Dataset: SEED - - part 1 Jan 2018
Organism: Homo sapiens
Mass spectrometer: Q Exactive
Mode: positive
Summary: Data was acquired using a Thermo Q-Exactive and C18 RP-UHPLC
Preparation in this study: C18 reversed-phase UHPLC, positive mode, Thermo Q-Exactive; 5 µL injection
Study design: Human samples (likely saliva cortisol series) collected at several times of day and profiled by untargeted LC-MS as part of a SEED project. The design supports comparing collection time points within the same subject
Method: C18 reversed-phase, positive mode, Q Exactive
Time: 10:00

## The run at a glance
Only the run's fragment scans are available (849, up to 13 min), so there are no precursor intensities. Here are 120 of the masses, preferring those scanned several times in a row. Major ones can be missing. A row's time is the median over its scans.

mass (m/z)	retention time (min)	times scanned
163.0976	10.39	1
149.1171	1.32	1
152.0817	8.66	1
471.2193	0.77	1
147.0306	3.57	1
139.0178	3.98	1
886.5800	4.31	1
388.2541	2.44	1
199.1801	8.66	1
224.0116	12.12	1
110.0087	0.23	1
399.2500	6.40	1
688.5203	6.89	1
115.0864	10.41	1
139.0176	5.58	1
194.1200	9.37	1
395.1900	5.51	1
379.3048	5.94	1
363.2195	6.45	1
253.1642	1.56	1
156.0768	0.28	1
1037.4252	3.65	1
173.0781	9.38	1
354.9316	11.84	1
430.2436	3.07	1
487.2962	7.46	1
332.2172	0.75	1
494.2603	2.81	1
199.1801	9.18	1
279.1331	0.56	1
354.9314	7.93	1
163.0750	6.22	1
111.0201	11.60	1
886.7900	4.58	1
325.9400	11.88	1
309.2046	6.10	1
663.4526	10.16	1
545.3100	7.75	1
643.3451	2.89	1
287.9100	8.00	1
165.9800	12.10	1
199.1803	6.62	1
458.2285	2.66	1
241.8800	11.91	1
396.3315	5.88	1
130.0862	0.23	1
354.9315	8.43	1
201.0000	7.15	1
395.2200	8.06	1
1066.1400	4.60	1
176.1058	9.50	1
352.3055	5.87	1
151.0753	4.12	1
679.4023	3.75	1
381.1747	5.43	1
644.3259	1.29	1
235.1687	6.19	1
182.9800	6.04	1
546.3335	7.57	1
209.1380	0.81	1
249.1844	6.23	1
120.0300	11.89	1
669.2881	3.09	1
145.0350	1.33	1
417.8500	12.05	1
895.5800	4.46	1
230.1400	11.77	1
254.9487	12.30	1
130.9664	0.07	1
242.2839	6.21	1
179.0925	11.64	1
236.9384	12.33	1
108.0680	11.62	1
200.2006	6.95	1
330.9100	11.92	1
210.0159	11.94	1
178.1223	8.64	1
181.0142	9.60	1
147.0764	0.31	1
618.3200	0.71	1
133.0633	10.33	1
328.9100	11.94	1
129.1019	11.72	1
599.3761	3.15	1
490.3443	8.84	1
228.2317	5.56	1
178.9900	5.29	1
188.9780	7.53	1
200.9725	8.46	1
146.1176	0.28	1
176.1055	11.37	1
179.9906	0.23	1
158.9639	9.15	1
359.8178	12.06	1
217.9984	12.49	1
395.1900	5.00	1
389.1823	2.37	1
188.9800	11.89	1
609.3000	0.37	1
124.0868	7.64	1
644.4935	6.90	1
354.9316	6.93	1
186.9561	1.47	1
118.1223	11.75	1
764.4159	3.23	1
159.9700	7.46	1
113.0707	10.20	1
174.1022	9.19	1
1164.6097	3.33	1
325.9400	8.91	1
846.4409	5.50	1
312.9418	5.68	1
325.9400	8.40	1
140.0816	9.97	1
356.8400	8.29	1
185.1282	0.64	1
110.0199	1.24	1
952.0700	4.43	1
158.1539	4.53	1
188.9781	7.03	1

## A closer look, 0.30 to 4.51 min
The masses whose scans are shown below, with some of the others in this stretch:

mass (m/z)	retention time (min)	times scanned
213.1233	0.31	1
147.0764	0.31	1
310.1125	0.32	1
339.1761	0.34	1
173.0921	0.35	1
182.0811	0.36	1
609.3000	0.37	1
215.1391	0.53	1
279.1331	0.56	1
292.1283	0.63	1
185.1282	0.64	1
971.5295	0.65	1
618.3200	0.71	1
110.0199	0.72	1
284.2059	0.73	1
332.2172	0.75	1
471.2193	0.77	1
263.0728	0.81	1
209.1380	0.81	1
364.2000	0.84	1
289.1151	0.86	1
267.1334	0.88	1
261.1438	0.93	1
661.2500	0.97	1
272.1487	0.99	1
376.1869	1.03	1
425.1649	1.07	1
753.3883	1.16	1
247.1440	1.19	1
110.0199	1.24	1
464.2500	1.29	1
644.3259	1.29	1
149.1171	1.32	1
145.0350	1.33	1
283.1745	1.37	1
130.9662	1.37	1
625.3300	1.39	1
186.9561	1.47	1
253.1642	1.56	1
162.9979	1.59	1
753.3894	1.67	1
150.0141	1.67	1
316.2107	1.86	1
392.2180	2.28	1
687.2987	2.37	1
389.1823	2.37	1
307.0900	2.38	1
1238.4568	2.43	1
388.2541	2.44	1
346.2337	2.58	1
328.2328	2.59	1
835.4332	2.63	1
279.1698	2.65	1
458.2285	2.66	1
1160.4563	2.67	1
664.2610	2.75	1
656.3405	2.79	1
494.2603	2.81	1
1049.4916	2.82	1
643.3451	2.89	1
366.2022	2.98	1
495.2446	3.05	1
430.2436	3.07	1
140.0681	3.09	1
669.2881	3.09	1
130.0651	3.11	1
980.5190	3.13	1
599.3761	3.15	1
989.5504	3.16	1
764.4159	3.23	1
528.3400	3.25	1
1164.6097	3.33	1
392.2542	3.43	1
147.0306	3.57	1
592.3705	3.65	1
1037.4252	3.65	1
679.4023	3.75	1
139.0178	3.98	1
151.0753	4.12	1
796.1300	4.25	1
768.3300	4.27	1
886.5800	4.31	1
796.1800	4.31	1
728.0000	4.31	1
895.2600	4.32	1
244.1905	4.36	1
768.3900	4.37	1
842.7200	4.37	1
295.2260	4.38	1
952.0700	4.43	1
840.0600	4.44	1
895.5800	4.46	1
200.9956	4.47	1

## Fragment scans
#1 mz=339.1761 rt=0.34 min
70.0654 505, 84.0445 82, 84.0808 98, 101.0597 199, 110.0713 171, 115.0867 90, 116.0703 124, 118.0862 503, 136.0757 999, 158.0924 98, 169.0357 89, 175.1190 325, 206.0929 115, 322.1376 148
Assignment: Fragments with one fitting formula: 158.0924 C6H12N3O2+, 136.0757 C8H10NO+, 118.0862 C5H12NO2+, 116.0703 C5H10NO2+, 115.0867 C5H11N2O+, 110.0713 C5H8N3+, 101.0597 C5H9O2+, 84.0808 C5H10N+, 84.0445 C4H6NO+, 70.0654 C4H8N+. Candidate ion formulas, none certain: C13H27N2O8+, score 0.15. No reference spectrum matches.

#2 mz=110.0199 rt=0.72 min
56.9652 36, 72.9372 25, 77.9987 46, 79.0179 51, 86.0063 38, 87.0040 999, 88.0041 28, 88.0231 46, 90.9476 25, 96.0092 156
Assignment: Likely inorganic or metal-containing ion.

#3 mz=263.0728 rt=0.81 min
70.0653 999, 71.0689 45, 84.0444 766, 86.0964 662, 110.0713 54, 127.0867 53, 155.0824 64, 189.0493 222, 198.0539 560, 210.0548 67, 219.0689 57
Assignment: Fragments with one fitting formula: 110.0713 C5H8N3+. Formula: undetermined. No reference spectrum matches.

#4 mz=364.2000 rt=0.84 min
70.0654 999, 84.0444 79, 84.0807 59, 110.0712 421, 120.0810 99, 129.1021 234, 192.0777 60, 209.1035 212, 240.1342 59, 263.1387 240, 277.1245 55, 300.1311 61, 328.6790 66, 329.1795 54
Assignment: Fragments with one fitting formula: 129.1021 C6H13N2O+, 120.0810 C8H10N+, 110.0712 C5H8N3+, 84.0807 C5H10N+, 84.0444 C4H6NO+, 70.0654 C4H8N+. Formula: undetermined. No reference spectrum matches.

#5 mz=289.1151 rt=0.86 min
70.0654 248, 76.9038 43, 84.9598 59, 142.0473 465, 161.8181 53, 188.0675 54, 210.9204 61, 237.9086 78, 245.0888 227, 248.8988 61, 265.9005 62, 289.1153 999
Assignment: [M+Na]+ of C13H18N2O4; probably H-Thr-Phe-OH, CC(O)C(N)C(=O)NC(Cc1ccccc1)C(=O)O or a near isomer. Class: Carboxylic acids and derivatives. Another ion of the same compound would help confirm this.
Annotated peaks: 289.1153: C13H18N2NaO4+ (precursor); 245.0888: C11H14N2NaO3+; 188.0675: C9H11NNaO2+; 142.0473: C4H9NNaO3+; 70.0654: C4H8N+

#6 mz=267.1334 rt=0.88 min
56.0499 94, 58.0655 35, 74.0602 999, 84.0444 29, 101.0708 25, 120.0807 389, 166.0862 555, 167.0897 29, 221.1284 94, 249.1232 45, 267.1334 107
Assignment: Elutes with scan 5, and together they fit one molecule, C13H18N2O4, as [M+Na]+ there and [M+H]+ here. [M+H]+, C13H18N2O4, CC(O)C(N)C(=O)NC(Cc1ccccc1)C(=O)O, H-Thr-Phe-OH [level 2]. (Organic acids and derivatives > Carboxylic acids and derivatives).
Annotated peaks: 267.1334: C13H19N2O4+ (precursor); 249.1232: C13H17N2O3+; 221.1284: C12H17N2O2+; 166.0862: C9H12NO2+ (piece *NC(Cc1ccccc1)C(=O)O); 120.0807: C8H10N+ phenylalanine immonium; 101.0708: C4H9N2O+; 84.0444: C4H6NO+; 74.0602: C3H8NO+; 58.0655: C3H8N+; 56.0499: C3H6N+

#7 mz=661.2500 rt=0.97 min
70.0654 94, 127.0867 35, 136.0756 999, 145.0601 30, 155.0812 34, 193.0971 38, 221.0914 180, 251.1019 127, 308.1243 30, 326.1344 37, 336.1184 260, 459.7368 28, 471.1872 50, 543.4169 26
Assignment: Fragments with one fitting formula: 136.0756 C8H10NO+, 70.0654 C4H8N+. Formula: undetermined. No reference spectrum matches.

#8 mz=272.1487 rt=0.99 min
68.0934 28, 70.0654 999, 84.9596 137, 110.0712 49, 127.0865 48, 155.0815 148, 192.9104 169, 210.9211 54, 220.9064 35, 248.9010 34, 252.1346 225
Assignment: Fragments with one fitting formula: 70.0654 C4H8N+. Candidate ion formulas, none certain: C13H22NO5+, score 0.09. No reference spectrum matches.

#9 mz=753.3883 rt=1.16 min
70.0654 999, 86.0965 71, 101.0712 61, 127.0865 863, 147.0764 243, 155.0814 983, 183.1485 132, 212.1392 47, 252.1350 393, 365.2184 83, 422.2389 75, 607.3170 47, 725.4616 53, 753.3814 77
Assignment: Ion C32H53N10O11+, likely [M+H]+ of C32H52N10O11; structure open.
Chance of each structure for C32H52N10O11 [M+H]+: CC(C)CC(NC(=O)C1CCCN1C(=O)C1CCCN1C(=O)CN)C(=O)NCC(=O)NCC(=O)NC(CCC(N)=O)C(=O)NC(CCC(N)=O)C(=O)O (in silico): 0.09; CCC(C)C(NC(=O)C1CCCN1C(=O)C1CCCN1C(=O)CN)C(=O)NCC(=O)NCC(=O)NC(CCC(N)=O)C(=O)NC(CCC(N)=O)C(=O)O (in silico): 0.06; none of these: 0.85
Annotated peaks: 753.3814: C32H53N10O11+ (precursor); 252.1350: C12H18N3O3+; 212.1392: C10H18N3O2+; 183.1485: C10H19N2O+; 155.0814: C7H11N2O2+; 147.0764: C5H11N2O3+; 127.0865: C6H11N2O+; 101.0712: C4H9N2O+; 86.0965: C5H12N+; 70.0654: C4H8N+

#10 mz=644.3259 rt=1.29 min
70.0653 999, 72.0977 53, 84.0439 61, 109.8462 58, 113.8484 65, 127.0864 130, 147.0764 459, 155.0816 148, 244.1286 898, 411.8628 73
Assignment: Fragments with one fitting formula: 155.0816 C7H11N2O2+, 147.0764 C5H11N2O3+, 127.0864 C6H11N2O+, 84.0439 C4H6NO+, 70.0653 C4H8N+. Formula: undetermined. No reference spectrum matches.

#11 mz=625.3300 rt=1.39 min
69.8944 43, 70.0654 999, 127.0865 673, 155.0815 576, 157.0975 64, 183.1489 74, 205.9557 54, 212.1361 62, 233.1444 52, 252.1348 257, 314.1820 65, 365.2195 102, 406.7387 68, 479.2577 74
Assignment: Ion C27H45N8O9+, likely [M+H]+ of C27H44N8O9; structure open. Class: Polypeptides.
Annotated peaks: 479.2577: C17H35N8O8+; 252.1348: C12H18N3O3+; 212.1361: C5H18N5O4+; 205.9557: C4NO9+; 183.1489: C10H19N2O+; 157.0975: C7H13N2O2+; 155.0815: C7H11N2O2+; 127.0865: C6H11N2O+; 70.0654: C4H8N+

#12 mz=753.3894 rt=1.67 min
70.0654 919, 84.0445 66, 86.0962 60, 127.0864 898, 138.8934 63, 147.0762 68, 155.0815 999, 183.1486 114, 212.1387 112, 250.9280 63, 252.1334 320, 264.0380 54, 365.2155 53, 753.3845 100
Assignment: Best ion formula, uncertain: C32H53N10O11+.
Annotated peaks: 753.3845: C32H53N10O11+ (precursor); 252.1334: C12H18N3O3+; 212.1387: C10H18N3O2+; 183.1486: C10H19N2O+; 155.0815: C7H11N2O2+; 147.0762: C5H11N2O3+; 127.0864: C6H11N2O+; 86.0962: C5H12N+; 84.0445: C4H6NO+; 70.0654: C4H8N+

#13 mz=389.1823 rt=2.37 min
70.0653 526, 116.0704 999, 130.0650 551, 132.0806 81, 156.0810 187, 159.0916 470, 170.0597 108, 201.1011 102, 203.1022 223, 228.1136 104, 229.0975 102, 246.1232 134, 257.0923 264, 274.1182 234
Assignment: [M+H]+ of C19H24N4O5; probably NC(Cc1c[nH]c2ccccc12)C(=O)NC(CO)C(=O)N1CCCC1C(=O)O or a near isomer. Class: Carboxylic acids and derivatives.
Annotated peaks: 274.1182: C14H16N3O3+; 257.0923: C14H13N2O3+; 246.1232: C13H16N3O2+; 229.0975: C13H13N2O2+; 228.1136: C13H14N3O+; 203.1022: C8H15N2O4+; 201.1011: C12H13N2O+; 170.0597: C11H8NO+; 159.0916: C10H11N2+; 156.0810: C11H10N+; 132.0806: C9H10N+; 130.0650: C9H8N+; 116.0704: C5H10NO2+; 70.0653: C4H8N+

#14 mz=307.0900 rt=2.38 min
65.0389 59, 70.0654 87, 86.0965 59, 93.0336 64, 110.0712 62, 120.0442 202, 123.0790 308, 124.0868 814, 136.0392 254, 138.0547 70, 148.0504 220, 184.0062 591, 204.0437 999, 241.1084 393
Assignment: Fragments with one fitting formula: 124.0868 C6H10N3+, 110.0712 C5H8N3+, 93.0336 C6H5O+, 86.0965 C5H12N+, 70.0654 C4H8N+, 65.0389 C5H5+. Formula: undetermined. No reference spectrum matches.

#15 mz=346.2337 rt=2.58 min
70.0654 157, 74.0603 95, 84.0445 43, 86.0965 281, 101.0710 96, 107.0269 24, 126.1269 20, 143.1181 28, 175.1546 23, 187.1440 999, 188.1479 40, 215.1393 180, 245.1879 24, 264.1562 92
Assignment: Ion C16H32N3O5+, likely [M+H]+ of C16H31N3O5; structure open. Class: Polypeptides.
Chance of each structure for C16H31N3O5 [M+H]+: Thr-Ile-Ile, CCC(C)C(NC(=O)C(NC(=O)C(N)C(C)O)C(C)CC)C(=O)O: 0.13; Thr-Ile-Leu, CCC(C)C(NC(=O)C(N)C(C)O)C(=O)NC(CC(C)C)C(=O)O: 0.07; Thr-Leu-Ile, CCC(C)C(NC(=O)C(CC(C)C)NC(=O)C(N)C(C)O)C(=O)O: 0.05; none of these: 0.75
Annotated peaks: 264.1562: C10H22N3O5+; 215.1393: C10H19N2O3+; 187.1440: C9H19N2O2+; 101.0710: C4H9N2O+; 86.0965: C5H12N+; 84.0445: C4H6NO+; 74.0603: C3H8NO+; 70.0654: C4H8N+

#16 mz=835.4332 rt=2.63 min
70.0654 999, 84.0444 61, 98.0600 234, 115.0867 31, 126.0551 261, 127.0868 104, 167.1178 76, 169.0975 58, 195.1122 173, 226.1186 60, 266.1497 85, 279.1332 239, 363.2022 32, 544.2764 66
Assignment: Best ion formula, uncertain: C40H60N8NaO10+. Another ion of the same compound would help confirm this.
Annotated peaks: 266.1497: C13H20N3O3+; 226.1186: C10H16N3O3+; 195.1122: C10H15N2O2+; 169.0975: C8H13N2O2+; 167.1178: C9H15N2O+; 127.0868: C6H11N2O+; 126.0551: C6H8NO2+; 98.0600: C5H8NO+; 84.0444: C4H6NO+; 70.0654: C4H8N+

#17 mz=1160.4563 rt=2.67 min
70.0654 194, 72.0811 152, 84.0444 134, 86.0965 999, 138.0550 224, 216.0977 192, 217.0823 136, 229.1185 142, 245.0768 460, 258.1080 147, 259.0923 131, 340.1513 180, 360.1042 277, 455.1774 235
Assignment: Fragments with one fitting formula: 138.0550 C7H8NO2+, 86.0965 C5H12N+, 84.0444 C4H6NO+, 72.0811 C4H10N+, 70.0654 C4H8N+. Formula: undetermined. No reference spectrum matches.

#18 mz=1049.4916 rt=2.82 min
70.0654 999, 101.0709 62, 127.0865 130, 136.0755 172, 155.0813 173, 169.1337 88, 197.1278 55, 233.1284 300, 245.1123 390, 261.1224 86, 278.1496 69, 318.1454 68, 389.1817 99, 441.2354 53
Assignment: Fragments with one fitting formula: 169.1337 C9H17N2O+, 155.0813 C7H11N2O2+, 136.0755 C8H10NO+, 127.0865 C6H11N2O+, 101.0709 C4H9N2O+, 70.0654 C4H8N+. Formula: undetermined. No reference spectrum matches.

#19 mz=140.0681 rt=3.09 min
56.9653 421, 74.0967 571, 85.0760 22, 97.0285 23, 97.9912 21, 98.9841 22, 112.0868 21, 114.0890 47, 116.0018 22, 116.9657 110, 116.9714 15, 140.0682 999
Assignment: Ion formula C5H11NNaO2+; adduct and structure open. Another ion of the same compound would help confirm this. Much of the strong signal is not assigned to this ion.

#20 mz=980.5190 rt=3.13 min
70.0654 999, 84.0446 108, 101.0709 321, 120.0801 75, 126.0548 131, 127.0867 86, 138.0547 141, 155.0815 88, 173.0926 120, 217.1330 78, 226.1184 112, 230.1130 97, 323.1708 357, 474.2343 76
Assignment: Fragments with one fitting formula: 155.0815 C7H11N2O2+, 127.0867 C6H11N2O+, 126.0548 C6H8NO2+, 120.0801 C8H10N+, 101.0709 C4H9N2O+, 84.0446 C4H6NO+, 70.0654 C4H8N+. Formula: undetermined. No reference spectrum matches.

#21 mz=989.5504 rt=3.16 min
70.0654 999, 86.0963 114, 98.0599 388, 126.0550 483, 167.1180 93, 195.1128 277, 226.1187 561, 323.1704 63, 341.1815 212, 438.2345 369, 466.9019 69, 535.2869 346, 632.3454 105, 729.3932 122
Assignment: Best ion formula, uncertain: C50H73N10O11+.
Annotated peaks: 226.1187: C10H16N3O3+; 195.1128: C10H15N2O2+; 167.1180: C9H15N2O+; 126.0550: C6H8NO2+; 98.0599: C5H8NO+; 86.0963: C5H12N+; 70.0654: C4H8N+

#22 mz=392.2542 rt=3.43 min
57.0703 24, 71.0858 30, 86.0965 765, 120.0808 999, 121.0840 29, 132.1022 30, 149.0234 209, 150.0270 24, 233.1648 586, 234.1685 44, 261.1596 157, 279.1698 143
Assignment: Ion C21H34N3O4+, likely [M+H]+ of C21H33N3O4; structure open.
Chance of each structure for C21H33N3O4 [M+H]+: Ile-Phe-Ile, CCC(C)C(N)C(=O)NC(Cc1ccccc1)C(=O)NC(C(=O)O)C(C)CC: 0.09; Leu-Phe-Ile, CCC(C)C(NC(=O)C(Cc1ccccc1)NC(=O)C(N)CC(C)C)C(=O)O: 0.07; Leu-Phe-Leu, CC(C)CC(N)C(=O)NC(Cc1ccccc1)C(=O)NC(CC(C)C)C(=O)O: 0.05; Ile-Phe-Leu, CCC(C)C(N)C(=O)NC(Cc1ccccc1)C(=O)NC(CC(C)C)C(=O)O: 0.03; none of these: 0.76
Annotated peaks: 279.1698: C15H23N2O3+; 261.1596: C15H21N2O2+; 233.1648: C14H21N2O+; 149.0234: C8H5O3+; 120.0808: C8H10N+; 86.0965: C5H12N+

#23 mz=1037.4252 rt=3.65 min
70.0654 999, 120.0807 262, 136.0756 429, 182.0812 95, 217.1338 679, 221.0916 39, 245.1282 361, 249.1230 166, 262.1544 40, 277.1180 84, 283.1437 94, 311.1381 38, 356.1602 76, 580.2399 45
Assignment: Best ion formula, uncertain: C52H61N8O15+.
Annotated peaks: 283.1437: C17H19N2O2+; 277.1180: C14H17N2O4+; 249.1230: C13H17N2O3+; 245.1282: C14H17N2O2+; 217.1338: C13H17N2O+; 182.0812: C9H12NO3+; 136.0756: C8H10NO+; 120.0807: C8H10N+; 70.0654: C4H8N+

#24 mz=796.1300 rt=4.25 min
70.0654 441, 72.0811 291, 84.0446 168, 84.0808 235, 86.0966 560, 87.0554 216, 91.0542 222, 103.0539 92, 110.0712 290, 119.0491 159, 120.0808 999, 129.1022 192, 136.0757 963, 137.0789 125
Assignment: Fragments with one fitting formula: 136.0757 C8H10NO+, 129.1022 C6H13N2O+, 120.0808 C8H10N+, 110.0712 C5H8N3+, 103.0539 C8H7+, 91.0542 C7H7+, 87.0554 C3H7N2O+, 86.0966 C5H12N+, 84.0808 C5H10N+, 84.0446 C4H6NO+, 72.0811 C4H10N+, 70.0654 C4H8N+. Formula: undetermined. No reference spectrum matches.

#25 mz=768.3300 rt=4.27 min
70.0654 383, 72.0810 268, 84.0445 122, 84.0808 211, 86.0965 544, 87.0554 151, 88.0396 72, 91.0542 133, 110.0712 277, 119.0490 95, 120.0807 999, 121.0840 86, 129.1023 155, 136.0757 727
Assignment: Fragments with one fitting formula: 136.0757 C8H10NO+, 129.1023 C6H13N2O+, 120.0807 C8H10N+, 110.0712 C5H8N3+, 91.0542 C7H7+, 88.0396 C3H6NO2+, 87.0554 C3H7N2O+, 86.0965 C5H12N+, 84.0808 C5H10N+, 84.0445 C4H6NO+, 72.0810 C4H10N+, 70.0654 C4H8N+. Formula: undetermined. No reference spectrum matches.

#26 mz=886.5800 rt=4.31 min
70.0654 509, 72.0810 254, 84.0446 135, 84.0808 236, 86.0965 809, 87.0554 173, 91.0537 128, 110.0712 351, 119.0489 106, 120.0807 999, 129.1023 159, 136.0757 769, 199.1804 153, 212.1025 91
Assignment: Fragments with one fitting formula: 136.0757 C8H10NO+, 129.1023 C6H13N2O+, 120.0807 C8H10N+, 110.0712 C5H8N3+, 91.0537 C7H7+, 87.0554 C3H7N2O+, 86.0965 C5H12N+, 84.0808 C5H10N+, 84.0446 C4H6NO+, 72.0810 C4H10N+, 70.0654 C4H8N+. Formula: undetermined. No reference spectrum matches.

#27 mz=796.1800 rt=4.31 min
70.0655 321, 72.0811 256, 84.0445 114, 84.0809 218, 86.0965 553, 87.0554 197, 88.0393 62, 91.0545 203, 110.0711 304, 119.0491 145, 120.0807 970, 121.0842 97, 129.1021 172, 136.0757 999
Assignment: Fragments with one fitting formula: 136.0757 C8H10NO+, 129.1021 C6H13N2O+, 120.0807 C8H10N+, 110.0711 C5H8N3+, 91.0545 C7H7+, 88.0393 C3H6NO2+, 87.0554 C3H7N2O+, 86.0965 C5H12N+, 84.0809 C5H10N+, 84.0445 C4H6NO+, 72.0811 C4H10N+, 70.0655 C4H8N+. Formula: undetermined. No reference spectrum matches.

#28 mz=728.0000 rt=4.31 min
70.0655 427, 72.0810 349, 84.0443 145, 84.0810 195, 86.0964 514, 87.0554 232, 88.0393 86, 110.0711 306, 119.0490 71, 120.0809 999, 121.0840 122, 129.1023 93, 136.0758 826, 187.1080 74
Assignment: Fragments with one fitting formula: 136.0758 C8H10NO+, 129.1023 C6H13N2O+, 120.0809 C8H10N+, 110.0711 C5H8N3+, 88.0393 C3H6NO2+, 87.0554 C3H7N2O+, 86.0964 C5H12N+, 84.0810 C5H10N+, 84.0443 C4H6NO+, 72.0810 C4H10N+, 70.0655 C4H8N+. Formula: undetermined. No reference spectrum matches.

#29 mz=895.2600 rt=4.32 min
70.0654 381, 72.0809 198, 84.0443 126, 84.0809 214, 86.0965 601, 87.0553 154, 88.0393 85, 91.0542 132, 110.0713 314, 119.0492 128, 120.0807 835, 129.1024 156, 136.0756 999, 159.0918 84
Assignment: Fragments with one fitting formula: 159.0918 C10H11N2+, 136.0756 C8H10NO+, 129.1024 C6H13N2O+, 120.0807 C8H10N+, 110.0713 C5H8N3+, 91.0542 C7H7+, 88.0393 C3H6NO2+, 87.0553 C3H7N2O+, 86.0965 C5H12N+, 84.0809 C5H10N+, 84.0443 C4H6NO+, 72.0809 C4H10N+, 70.0654 C4H8N+. Formula: undetermined. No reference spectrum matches.

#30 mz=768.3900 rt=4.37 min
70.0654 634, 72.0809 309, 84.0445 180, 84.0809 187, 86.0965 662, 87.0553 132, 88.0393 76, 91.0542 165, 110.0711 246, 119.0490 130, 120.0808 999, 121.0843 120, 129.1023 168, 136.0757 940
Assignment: Fragments with one fitting formula: 136.0757 C8H10NO+, 129.1023 C6H13N2O+, 120.0808 C8H10N+, 110.0711 C5H8N3+, 91.0542 C7H7+, 88.0393 C3H6NO2+, 87.0553 C3H7N2O+, 86.0965 C5H12N+, 84.0809 C5H10N+, 84.0445 C4H6NO+, 72.0809 C4H10N+, 70.0654 C4H8N+. Formula: undetermined. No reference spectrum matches.

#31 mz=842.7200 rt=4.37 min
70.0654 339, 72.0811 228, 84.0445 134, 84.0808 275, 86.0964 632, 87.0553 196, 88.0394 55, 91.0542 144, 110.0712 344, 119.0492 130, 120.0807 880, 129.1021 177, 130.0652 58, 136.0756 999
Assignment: Fragments with one fitting formula: 136.0756 C8H10NO+, 130.0652 C9H8N+, 129.1021 C6H13N2O+, 120.0807 C8H10N+, 110.0712 C5H8N3+, 91.0542 C7H7+, 88.0394 C3H6NO2+, 87.0553 C3H7N2O+, 86.0964 C5H12N+, 84.0808 C5H10N+, 84.0445 C4H6NO+, 72.0811 C4H10N+, 70.0654 C4H8N+. Formula: undetermined. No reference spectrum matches.

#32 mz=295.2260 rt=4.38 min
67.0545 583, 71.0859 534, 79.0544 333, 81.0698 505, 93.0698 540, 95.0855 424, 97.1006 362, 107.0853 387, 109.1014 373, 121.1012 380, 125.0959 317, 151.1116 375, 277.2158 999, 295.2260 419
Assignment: Ion C18H31O3+, likely [M+H]+ of C18H30O3; structure open. Class: Fatty Acyls.
Annotated peaks: 295.2260: C18H31O3+ (precursor); 277.2158: C18H29O2+; 151.1116: C10H15O+; 125.0959: C8H13O+; 121.1012: C9H13+; 109.1014: C8H13+; 107.0853: C8H11+; 97.1006: C7H13+; 95.0855: C7H11+; 93.0698: C7H9+; 81.0698: C6H9+; 79.0544: C6H7+; 71.0859: C5H11+; 67.0545: C5H7+

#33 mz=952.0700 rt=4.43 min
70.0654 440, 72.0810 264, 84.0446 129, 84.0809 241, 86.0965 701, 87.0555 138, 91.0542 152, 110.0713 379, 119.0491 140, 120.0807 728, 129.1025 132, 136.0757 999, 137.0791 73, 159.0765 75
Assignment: Fragments with one fitting formula: 159.0765 C6H11N2O3+, 136.0757 C8H10NO+, 129.1025 C6H13N2O+, 120.0807 C8H10N+, 110.0713 C5H8N3+, 91.0542 C7H7+, 87.0555 C3H7N2O+, 86.0965 C5H12N+, 84.0809 C5H10N+, 84.0446 C4H6NO+, 72.0810 C4H10N+, 70.0654 C4H8N+. Formula: undetermined. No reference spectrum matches.

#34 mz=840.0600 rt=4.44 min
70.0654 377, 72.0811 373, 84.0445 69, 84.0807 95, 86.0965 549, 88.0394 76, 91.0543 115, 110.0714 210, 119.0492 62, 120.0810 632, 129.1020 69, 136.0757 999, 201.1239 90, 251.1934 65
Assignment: Fragments with one fitting formula: 136.0757 C8H10NO+, 120.0810 C8H10N+, 91.0543 C7H7+, 88.0394 C3H6NO2+, 86.0965 C5H12N+, 84.0807 C5H10N+, 84.0445 C4H6NO+, 72.0811 C4H10N+, 70.0654 C4H8N+. Formula: undetermined. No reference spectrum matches.

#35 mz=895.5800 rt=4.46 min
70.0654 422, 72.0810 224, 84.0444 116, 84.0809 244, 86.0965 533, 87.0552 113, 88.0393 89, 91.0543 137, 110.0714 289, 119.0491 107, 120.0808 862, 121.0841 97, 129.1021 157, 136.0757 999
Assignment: Fragments with one fitting formula: 136.0757 C8H10NO+, 129.1021 C6H13N2O+, 120.0808 C8H10N+, 91.0543 C7H7+, 88.0393 C3H6NO2+, 87.0552 C3H7N2O+, 86.0965 C5H12N+, 84.0809 C5H10N+, 84.0444 C4H6NO+, 72.0810 C4H10N+, 70.0654 C4H8N+. Formula: undetermined. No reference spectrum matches.

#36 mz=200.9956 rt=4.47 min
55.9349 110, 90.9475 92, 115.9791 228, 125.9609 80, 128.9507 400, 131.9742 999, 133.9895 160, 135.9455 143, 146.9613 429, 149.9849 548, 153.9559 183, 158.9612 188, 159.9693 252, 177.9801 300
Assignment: Likely inorganic or metal-containing ion.

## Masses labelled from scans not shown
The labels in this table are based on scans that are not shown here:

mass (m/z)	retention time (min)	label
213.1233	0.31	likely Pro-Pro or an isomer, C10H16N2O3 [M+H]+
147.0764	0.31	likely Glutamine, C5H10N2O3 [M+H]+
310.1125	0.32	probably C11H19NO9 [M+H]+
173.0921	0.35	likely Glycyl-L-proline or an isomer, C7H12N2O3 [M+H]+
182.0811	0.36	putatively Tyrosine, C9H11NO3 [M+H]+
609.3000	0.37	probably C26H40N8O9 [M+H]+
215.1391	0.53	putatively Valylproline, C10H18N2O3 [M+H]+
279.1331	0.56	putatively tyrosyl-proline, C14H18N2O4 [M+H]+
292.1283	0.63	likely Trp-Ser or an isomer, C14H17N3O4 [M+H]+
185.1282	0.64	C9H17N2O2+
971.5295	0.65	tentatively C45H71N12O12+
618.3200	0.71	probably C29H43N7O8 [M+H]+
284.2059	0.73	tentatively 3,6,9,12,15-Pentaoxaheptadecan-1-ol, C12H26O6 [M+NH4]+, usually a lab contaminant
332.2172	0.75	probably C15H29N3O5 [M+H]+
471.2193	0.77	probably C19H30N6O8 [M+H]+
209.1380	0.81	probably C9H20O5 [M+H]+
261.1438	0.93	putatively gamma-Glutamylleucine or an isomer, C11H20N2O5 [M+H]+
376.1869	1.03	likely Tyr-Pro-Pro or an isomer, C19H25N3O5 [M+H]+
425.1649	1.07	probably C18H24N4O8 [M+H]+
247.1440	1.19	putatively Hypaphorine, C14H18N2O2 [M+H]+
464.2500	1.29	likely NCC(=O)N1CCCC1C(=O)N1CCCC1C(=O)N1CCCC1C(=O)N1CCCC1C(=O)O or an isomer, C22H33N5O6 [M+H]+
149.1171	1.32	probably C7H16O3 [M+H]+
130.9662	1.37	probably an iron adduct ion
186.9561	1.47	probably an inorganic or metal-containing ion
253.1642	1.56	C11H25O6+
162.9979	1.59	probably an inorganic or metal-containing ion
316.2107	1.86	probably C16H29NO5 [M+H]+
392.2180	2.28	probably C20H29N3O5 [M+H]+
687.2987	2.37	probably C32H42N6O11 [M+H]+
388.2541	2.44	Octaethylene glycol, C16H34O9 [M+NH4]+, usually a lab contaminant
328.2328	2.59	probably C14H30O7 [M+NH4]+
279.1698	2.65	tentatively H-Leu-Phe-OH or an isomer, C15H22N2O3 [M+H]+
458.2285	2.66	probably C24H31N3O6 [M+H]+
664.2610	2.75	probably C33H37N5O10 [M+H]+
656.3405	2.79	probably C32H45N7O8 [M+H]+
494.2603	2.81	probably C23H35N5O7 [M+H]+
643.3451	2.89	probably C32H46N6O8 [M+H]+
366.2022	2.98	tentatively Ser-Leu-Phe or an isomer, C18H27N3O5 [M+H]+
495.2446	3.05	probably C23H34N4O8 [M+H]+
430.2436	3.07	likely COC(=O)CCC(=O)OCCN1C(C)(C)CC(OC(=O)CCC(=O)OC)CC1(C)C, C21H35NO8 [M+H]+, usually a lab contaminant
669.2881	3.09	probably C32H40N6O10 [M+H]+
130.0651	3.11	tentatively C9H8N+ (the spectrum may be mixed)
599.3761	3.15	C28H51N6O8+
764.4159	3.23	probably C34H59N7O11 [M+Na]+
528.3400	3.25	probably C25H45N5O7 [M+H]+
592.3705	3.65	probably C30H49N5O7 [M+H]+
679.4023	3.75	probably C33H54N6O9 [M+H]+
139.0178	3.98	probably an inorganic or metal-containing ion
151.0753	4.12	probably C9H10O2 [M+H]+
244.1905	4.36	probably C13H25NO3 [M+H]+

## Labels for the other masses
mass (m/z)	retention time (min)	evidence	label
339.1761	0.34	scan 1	no label
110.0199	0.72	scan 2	probably an inorganic or metal-containing ion
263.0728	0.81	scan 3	no label
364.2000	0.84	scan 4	no label
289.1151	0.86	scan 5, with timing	probably [M+Na]+ of the molecule that gives 267.1334 (putatively H-Thr-Phe-OH)
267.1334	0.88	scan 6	putatively H-Thr-Phe-OH, C13H18N2O4 [M+H]+
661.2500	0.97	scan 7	no label
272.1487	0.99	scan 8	no label
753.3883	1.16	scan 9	probably C32H52N10O11 [M+H]+
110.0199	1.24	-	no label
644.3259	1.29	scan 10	no label
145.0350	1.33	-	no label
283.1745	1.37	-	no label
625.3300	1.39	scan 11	probably C27H44N8O9 [M+H]+
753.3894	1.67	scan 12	tentatively C32H53N10O11+
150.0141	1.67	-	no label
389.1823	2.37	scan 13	likely NC(Cc1c[nH]c2ccccc12)C(=O)NC(CO)C(=O)N1CCCC1C(=O)O or an isomer, C19H24N4O5 [M+H]+
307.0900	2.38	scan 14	no label
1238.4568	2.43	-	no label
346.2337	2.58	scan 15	probably C16H31N3O5 [M+H]+
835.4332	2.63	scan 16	tentatively C40H60N8NaO10+
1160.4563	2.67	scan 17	no label
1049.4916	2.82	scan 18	no label
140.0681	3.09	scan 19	probably C5H11NNaO2+ (the spectrum may be mixed)
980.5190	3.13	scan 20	no label
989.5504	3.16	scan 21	tentatively C50H73N10O11+
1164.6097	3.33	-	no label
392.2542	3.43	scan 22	probably C21H33N3O4 [M+H]+
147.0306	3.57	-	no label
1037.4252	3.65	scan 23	tentatively C52H61N8O15+
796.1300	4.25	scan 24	no label
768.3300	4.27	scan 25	no label
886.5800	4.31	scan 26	no label
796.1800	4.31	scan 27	no label
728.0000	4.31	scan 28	no label
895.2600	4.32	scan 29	no label
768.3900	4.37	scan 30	no label
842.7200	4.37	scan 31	no label
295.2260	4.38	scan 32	probably C18H30O3 [M+H]+
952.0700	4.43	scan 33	no label
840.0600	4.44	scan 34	no label
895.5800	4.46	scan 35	no label
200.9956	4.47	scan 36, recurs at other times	probably an inorganic or metal-containing ion (perhaps background, or a peak's tail)

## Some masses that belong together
- At 0.88 min, 2 masses probably come from one molecule, putatively H-Thr-Phe-OH (C13H18N2O4): 267.1334 [M+H]+ and 289.1151 [M+Na]+.